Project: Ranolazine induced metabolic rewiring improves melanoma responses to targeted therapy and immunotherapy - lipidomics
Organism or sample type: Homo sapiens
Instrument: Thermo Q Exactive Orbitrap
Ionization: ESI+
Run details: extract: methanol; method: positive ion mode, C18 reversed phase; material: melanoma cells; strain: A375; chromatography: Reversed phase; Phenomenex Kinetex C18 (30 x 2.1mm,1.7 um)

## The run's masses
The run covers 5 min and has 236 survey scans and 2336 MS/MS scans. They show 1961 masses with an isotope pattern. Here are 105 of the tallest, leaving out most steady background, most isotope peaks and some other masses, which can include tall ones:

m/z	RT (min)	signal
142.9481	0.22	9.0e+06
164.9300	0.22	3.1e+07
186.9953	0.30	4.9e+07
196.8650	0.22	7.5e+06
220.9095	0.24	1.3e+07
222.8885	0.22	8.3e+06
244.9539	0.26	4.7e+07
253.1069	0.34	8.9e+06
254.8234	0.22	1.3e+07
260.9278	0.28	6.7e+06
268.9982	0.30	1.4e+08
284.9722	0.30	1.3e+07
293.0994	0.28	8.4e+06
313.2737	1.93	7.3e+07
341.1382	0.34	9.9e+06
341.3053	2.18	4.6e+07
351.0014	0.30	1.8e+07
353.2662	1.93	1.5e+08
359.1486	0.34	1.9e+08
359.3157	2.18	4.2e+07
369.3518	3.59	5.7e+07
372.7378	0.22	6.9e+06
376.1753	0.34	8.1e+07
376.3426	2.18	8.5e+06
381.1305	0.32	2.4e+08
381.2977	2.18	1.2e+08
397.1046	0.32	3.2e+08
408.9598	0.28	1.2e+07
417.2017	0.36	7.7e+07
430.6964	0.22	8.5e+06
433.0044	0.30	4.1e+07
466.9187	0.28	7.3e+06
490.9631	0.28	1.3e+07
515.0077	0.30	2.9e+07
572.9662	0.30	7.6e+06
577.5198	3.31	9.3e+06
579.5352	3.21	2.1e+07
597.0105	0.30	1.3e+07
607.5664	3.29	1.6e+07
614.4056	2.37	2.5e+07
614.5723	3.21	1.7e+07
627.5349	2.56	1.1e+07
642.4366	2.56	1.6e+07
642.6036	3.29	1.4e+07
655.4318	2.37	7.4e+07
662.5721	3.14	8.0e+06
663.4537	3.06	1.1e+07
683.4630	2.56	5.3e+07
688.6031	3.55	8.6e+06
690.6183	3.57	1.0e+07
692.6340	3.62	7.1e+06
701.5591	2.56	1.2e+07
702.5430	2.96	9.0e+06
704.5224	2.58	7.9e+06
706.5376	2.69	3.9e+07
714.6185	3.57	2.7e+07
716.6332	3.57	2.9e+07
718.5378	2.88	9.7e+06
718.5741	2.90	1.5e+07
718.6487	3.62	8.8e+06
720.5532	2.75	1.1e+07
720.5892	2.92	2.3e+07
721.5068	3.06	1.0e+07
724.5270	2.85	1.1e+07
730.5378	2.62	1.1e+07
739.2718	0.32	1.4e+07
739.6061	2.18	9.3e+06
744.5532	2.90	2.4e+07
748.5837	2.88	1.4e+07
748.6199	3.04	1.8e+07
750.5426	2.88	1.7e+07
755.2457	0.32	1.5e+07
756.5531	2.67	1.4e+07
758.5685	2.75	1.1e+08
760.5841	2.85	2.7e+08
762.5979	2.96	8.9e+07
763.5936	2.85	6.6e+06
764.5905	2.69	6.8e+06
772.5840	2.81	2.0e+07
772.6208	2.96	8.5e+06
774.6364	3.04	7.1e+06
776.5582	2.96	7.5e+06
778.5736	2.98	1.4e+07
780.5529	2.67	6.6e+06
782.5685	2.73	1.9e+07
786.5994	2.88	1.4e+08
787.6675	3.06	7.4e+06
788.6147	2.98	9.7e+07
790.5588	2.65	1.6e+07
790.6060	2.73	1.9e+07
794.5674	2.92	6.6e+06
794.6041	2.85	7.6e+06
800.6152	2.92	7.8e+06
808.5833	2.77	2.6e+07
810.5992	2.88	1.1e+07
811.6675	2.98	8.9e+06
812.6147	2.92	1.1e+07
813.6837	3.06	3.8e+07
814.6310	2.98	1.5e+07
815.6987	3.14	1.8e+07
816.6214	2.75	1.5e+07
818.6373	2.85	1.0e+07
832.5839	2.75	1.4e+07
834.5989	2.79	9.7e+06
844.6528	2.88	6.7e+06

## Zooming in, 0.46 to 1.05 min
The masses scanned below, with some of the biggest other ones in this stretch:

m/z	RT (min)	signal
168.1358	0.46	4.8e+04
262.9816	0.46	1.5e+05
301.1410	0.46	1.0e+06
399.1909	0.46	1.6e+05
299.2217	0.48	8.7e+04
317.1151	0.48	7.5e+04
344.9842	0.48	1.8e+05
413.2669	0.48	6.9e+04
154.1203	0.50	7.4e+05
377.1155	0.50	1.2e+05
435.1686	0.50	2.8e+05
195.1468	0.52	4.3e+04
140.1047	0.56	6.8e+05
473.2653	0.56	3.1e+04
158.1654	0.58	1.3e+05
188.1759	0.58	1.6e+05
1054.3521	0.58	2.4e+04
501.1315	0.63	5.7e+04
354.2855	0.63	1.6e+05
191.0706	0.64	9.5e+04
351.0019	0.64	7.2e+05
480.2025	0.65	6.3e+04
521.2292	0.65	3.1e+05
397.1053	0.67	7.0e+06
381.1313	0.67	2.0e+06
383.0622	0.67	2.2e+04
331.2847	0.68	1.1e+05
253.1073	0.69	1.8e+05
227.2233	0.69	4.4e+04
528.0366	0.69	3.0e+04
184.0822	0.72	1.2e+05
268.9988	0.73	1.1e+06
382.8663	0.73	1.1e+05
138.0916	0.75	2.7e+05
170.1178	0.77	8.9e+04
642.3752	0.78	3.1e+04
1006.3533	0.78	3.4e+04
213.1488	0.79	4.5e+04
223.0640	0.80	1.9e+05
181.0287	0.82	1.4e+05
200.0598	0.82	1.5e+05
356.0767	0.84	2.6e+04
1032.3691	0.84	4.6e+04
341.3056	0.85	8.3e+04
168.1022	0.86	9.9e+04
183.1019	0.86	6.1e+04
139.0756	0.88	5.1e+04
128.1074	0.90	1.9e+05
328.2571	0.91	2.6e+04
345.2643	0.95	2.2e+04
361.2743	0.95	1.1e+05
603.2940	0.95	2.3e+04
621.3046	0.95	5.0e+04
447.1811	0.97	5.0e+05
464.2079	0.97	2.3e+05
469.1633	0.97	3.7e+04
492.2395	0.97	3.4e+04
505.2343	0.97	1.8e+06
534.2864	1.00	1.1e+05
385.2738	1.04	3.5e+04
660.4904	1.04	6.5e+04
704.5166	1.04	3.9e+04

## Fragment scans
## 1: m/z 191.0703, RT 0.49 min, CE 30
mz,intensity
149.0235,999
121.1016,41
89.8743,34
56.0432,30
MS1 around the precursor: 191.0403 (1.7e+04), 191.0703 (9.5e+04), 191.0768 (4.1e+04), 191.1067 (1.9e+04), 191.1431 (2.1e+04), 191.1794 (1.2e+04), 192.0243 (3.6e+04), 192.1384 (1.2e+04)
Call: Ion formula probably C11H11O3+. The spectrum may be mixed.
Annotated peaks: 149.0235: C8H5O3+ (loss of C3H6)

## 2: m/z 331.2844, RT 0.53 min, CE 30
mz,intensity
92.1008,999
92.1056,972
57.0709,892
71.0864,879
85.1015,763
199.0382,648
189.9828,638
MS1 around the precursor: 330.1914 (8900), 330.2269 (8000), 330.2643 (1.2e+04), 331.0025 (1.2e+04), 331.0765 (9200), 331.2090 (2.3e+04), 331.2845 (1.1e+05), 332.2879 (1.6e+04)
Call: Ion formula probably C19H39O4+.

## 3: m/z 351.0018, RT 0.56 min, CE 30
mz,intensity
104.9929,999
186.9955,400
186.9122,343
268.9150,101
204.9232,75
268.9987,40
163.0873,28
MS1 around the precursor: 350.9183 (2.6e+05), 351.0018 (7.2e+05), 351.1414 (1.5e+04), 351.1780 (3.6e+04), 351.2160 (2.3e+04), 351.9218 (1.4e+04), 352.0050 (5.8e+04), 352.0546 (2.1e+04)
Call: Reads as salt cluster ion (C8H12O8Na5+).

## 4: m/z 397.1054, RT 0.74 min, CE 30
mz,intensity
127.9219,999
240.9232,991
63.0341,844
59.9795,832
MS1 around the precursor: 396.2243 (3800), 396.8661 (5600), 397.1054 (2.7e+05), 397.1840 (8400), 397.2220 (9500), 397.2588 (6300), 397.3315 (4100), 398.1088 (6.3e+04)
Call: Ion formula probably C20H22KO6+. Much of the strong signal is not assigned to this ion.

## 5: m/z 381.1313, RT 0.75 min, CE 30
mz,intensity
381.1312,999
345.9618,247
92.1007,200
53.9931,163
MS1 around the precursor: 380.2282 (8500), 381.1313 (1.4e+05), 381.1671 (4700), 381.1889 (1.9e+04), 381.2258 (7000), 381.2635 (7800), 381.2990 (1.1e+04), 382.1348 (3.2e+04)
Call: Ion formula probably C20H22NaO6+.

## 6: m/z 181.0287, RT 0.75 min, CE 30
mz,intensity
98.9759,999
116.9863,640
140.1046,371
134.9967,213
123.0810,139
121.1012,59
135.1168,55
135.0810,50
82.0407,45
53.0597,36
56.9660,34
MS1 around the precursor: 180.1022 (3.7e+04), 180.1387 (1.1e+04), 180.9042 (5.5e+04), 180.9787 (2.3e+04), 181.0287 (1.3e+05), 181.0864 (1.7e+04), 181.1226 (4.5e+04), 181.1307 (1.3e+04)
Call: Likely inorganic or metal-containing ion. The spectrum may be mixed.

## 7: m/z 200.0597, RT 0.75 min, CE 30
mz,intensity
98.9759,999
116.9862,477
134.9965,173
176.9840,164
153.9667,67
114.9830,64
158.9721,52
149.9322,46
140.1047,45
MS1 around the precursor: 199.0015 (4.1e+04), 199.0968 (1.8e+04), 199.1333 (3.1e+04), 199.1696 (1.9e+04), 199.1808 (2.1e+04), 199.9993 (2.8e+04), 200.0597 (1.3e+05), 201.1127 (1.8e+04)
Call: Reads as calcium adduct ion (CaC7H14NO3+).

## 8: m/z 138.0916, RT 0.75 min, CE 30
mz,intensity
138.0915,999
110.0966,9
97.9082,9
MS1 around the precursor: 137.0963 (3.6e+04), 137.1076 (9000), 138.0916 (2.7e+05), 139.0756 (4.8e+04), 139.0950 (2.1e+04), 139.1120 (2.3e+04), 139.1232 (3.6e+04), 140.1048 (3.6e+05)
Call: Composition C8H12NO+; not identified further. This scan alone may not settle the call.
Annotated peaks: 138.0915: C8H12NO+ precursor | 110.0966: C7H12N+ (loss of CO)

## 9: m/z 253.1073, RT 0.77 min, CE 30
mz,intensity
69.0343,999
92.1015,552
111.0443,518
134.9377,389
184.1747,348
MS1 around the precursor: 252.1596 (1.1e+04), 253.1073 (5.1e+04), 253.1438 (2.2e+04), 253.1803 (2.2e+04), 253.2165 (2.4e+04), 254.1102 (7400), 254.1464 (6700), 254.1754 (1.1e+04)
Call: Ion formula probably C13H17O5+. The spectrum may be mixed.
Ranked candidates for C13H16O5 [M+H]+: 3-methoxy-3-epiradicinol, CC=Cc1cc2c(c(=O)o1)C(OC)C(O)C(C)O2 (0.09) | [2-hydroxy-3-(3-hydroxyphenoxy)propyl] but-2-enoate, CC=CC(=O)OCC(O)COc1cccc(O)c1 (0.03) | something else (0.88)
Annotated peaks: 111.0443: C6H7O2+ (loss of C7H10O3) | 69.0343: C4H5O+ (loss of C9H12O4)

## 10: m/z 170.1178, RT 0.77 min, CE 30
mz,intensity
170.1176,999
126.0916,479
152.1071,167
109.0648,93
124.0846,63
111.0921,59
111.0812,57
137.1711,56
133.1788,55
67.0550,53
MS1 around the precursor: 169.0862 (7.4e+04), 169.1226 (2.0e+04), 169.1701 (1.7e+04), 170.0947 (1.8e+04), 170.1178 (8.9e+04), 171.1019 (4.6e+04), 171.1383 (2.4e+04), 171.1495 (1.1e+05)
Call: Composition C9H16NO2+; not identified further.
Annotated peaks: 170.1176: C9H16NO2+ precursor | 152.1071: C9H14NO+ (loss of H2O) | 126.0916: C7H12NO+ (loss of C2H4O) | 111.0812: C7H11O+ (loss of C2H5NO) | 109.0648: C7H9O+ (loss of C2H7NO) | 67.0550: C5H7+ (loss of C4H9NO2)

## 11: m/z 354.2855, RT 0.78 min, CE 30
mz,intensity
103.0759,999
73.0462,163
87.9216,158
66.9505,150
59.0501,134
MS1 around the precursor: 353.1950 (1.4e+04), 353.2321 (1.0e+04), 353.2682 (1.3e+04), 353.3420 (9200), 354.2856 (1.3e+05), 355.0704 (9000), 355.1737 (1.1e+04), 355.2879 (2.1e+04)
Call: Ion formula probably C17H40NO6+. This scan alone may not settle the call.
Ranked candidates for C17H36O6 [M+NH4]+: CCCCCCOCCOCCOCCOCCOCCOC (0.14) | something else (0.86)
Annotated peaks: 103.0759: C5H11O2+ | 59.0501: C3H7O+

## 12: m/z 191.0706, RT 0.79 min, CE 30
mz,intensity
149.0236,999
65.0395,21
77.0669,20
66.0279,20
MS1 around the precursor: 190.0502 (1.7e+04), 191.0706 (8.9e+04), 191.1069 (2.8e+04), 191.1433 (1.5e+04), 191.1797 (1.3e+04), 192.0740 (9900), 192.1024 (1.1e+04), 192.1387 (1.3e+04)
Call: Ion formula probably C11H11O3+.
Ranked candidates: 2-methyl-4-oxo-2,3-dihydrochromene-6-carbaldehyde, CC1CC(=O)c2cc(C=O)ccc2O1 as [M+H]+ (0.08) | 2-propoxycarbonylbenzoic acid, CCCOC(=O)c1ccccc1C(=O)O as [M+H-H2O]+ (0.03) | something else (0.89)
Annotated peaks: 149.0236: C8H5O3+ (loss of C3H6)

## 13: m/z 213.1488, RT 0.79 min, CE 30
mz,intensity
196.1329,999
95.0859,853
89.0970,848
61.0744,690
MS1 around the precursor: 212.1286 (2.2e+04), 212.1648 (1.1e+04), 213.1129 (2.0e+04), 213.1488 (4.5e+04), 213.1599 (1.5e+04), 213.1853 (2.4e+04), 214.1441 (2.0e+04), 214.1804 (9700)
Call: Composition C12H21O3+; not identified further. This scan alone may not settle the call. The spectrum may be mixed.
Annotated peaks: 95.0859: C7H11+ (loss of C5H10O3) | 89.0970: C5H13O+ (loss of C7H8O2)

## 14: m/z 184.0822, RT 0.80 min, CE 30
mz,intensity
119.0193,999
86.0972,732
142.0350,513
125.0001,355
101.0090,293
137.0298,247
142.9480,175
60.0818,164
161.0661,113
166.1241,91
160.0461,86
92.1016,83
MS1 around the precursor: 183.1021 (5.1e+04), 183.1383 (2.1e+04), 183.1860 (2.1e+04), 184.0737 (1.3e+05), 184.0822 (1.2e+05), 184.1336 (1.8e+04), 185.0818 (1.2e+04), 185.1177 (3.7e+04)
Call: Precursor loses C3H6 to 142.0350. The spectrum may be mixed.

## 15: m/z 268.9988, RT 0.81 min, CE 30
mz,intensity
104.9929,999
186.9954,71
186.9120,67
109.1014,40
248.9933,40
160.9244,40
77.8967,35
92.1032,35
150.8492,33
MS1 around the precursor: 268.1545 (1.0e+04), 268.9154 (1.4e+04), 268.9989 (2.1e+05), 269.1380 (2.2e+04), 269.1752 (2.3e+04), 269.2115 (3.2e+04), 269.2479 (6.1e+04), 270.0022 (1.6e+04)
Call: Reads as salt cluster ion (C6H9O6Na4+).

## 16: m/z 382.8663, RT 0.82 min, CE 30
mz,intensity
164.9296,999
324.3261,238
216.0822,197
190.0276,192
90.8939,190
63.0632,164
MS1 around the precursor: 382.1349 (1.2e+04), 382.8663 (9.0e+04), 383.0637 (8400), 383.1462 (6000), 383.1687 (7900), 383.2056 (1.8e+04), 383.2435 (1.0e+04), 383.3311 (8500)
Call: Likely inorganic or metal-containing ion. This scan alone may not settle the call.

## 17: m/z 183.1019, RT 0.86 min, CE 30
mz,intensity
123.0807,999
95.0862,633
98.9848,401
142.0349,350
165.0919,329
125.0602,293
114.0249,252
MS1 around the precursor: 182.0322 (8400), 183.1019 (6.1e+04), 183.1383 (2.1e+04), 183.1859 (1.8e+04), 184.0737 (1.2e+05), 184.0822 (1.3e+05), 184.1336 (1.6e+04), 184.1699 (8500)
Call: Composition C10H15O3+; not identified further.
Annotated peaks: 165.0919: C10H13O2+ (loss of H2O) | 125.0602: C7H9O2+ (loss of C3H6O) | 123.0807: C8H11O+ (loss of C2H4O2) | 95.0862: C7H11+ (loss of C3H4O3)

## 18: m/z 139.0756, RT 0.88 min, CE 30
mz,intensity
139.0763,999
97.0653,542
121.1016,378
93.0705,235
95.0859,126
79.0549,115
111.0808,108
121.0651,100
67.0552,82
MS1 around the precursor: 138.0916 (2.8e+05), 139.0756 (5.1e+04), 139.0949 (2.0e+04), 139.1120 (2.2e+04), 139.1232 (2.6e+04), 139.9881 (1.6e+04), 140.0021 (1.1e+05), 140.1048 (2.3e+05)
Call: Composition C8H11O2+; not identified further.
Ranked candidates for C8H10O2 [M+H]+: 2-Acetyl-3,5-dimethylfuran, CC(=O)c1oc(C)cc1C (0.05) | 3-Acetyl-2,5-dimethylfuran, CC(=O)c1cc(C)oc1C (0.05) | 1-(4,5-dimethylfuran-2-yl)ethanone, CC(=O)c1cc(C)c(C)o1 (0.04) | [(E)-hex-2-en-4-ynyl] acetate, CC#CC=CCOC(C)=O (0.03) | something else (0.83)
Annotated peaks: 139.0763: C8H11O2+ precursor | 121.0651: C8H9O+ (loss of H2O) | 111.0808: C7H11O+ (loss of CO) | 97.0653: C6H9O+ (loss of C2H2O) | 95.0859: C7H11+ (loss of CO2) | 93.0705: C7H9+ (loss of CH2O2) | 79.0549: C6H7+ (loss of C2H4O2) | 67.0552: C5H7+ (loss of C3H4O2)

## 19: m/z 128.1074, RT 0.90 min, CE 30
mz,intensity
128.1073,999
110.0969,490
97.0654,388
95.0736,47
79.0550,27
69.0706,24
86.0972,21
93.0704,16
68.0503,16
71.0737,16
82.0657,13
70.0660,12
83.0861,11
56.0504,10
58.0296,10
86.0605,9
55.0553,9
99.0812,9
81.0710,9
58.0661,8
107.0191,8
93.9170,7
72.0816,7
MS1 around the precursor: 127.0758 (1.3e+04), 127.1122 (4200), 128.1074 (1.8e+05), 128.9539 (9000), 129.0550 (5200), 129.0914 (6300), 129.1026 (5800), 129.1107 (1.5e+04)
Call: Composition C7H14NO+; not identified further.
Annotated peaks: 128.1073: C7H14NO+ precursor | 110.0969: C7H12N+ (loss of H2O) | 97.0654: C6H9O+ (loss of CH5N) | 86.0972: C5H12N+ (loss of C2H2O) | 79.0550: C6H7+ | 69.0706: C5H9+ (loss of C2H5NO)

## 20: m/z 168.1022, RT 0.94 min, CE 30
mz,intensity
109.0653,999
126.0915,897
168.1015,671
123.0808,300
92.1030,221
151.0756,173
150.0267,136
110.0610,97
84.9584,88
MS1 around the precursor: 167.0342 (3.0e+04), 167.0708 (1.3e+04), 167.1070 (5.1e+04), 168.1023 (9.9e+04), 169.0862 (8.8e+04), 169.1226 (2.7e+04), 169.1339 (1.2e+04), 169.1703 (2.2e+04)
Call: C9H14NO2+; most likely C9H13NO2 as [M+H]+. No structure assigned.
Ranked candidates: Azaspirodecanedione, O=C1CC2(CCCC2)CC(=O)N1 as [M+H]+ (0.48) | p-Tolyl acetate, CC(=O)Oc1ccc(C)cc1 as [M+NH4]+ (0.12) | o-Tolyl acetate, CC(=O)Oc1ccccc1C as [M+NH4]+ (0.04) | something else (0.36)
Annotated peaks: 168.1015: C9H14NO2+ precursor | 151.0756: C9H11O2+ (loss of NH3) | 126.0915: C7H12NO+ (loss of C2H2O) | 123.0808: C8H11O+ (loss of CH3NO) | 110.0610: C6H8NO+ (loss of C3H6O) | 109.0653: C7H9O+ (loss of C2H5NO)

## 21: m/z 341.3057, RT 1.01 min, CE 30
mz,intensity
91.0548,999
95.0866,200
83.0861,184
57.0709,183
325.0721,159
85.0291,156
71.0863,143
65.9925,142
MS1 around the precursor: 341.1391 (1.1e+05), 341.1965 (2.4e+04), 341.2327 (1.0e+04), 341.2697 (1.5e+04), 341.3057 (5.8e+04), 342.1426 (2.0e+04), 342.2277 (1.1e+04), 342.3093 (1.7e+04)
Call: Ion formula probably C21H41O3+. The spectrum may be mixed.
Ranked candidates for C21H40O3 [M+H]+: Eicosanoic acid, 11-oxo-, methyl ester, CCCCCCCCCC(=O)CCCCCCCCCC(=O)OC (0.08) | CCCCCCCCCC(=O)CC(=O)CCCCC(O)CCCC (in silico) (0.04) | methyl 9-oxoicosanoate, CCCCCCCCCCCC(=O)CCCCCCCC(=O)OC (0.03) | something else (0.85)
Annotated peaks: 95.0866: C7H11+ | 91.0548: C7H7+ | 85.0291: C4H5O2+ | 83.0861: C6H11+ | 71.0863: C5H11+ | 57.0709: C4H9+

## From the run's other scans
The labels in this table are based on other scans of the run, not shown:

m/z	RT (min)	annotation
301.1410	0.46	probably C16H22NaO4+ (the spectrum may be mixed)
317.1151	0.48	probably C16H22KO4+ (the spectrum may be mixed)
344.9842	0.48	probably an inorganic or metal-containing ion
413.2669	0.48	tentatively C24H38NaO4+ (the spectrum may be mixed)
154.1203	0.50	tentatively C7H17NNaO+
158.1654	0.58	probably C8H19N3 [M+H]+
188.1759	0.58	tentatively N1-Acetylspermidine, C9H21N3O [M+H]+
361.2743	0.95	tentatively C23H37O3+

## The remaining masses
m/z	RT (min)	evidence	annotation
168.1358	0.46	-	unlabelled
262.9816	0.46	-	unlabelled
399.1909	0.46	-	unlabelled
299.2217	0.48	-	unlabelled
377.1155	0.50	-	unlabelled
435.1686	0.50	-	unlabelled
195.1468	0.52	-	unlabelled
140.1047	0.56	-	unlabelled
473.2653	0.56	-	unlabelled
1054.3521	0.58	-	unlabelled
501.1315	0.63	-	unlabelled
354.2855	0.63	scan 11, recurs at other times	tentatively C17H40NO6+ (perhaps background, or a peak's tail)
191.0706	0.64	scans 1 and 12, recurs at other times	tentatively C11H11O3+ (the spectrum may be mixed) (perhaps background, or a peak's tail)
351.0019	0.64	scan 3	probably a salt cluster ion
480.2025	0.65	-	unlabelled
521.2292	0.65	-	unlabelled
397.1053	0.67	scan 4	tentatively C20H22KO6+ (the spectrum may be mixed)
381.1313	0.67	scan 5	tentatively C20H22NaO6+
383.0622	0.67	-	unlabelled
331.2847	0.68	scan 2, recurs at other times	tentatively C19H39O4+ (perhaps background, or a peak's tail)
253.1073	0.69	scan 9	tentatively C13H17O5+ (the spectrum may be mixed)
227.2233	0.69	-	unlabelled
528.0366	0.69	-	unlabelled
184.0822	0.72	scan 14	unlabelled
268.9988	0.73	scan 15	probably a salt cluster ion
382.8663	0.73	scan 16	probably an inorganic or metal-containing ion
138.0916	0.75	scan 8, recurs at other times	probably C8H12NO+ (perhaps background, or a peak's tail)
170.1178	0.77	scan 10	C9H16NO2+
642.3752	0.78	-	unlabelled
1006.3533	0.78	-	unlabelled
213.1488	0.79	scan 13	probably C12H21O3+ (the spectrum may be mixed)
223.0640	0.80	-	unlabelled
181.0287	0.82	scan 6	probably an inorganic or metal-containing ion
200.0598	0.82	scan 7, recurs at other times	probably a calcium adduct ion (perhaps background, or a peak's tail)
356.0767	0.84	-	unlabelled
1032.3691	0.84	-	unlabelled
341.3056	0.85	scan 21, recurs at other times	tentatively C21H41O3+ (the spectrum may be mixed) (perhaps background, or a peak's tail)
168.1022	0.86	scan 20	probably C9H13NO2 [M+H]+
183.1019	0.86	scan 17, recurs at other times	C10H15O3+ (perhaps background, or a peak's tail)
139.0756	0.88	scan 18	C8H11O2+
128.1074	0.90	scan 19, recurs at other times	C7H14NO+ (perhaps background, or a peak's tail)
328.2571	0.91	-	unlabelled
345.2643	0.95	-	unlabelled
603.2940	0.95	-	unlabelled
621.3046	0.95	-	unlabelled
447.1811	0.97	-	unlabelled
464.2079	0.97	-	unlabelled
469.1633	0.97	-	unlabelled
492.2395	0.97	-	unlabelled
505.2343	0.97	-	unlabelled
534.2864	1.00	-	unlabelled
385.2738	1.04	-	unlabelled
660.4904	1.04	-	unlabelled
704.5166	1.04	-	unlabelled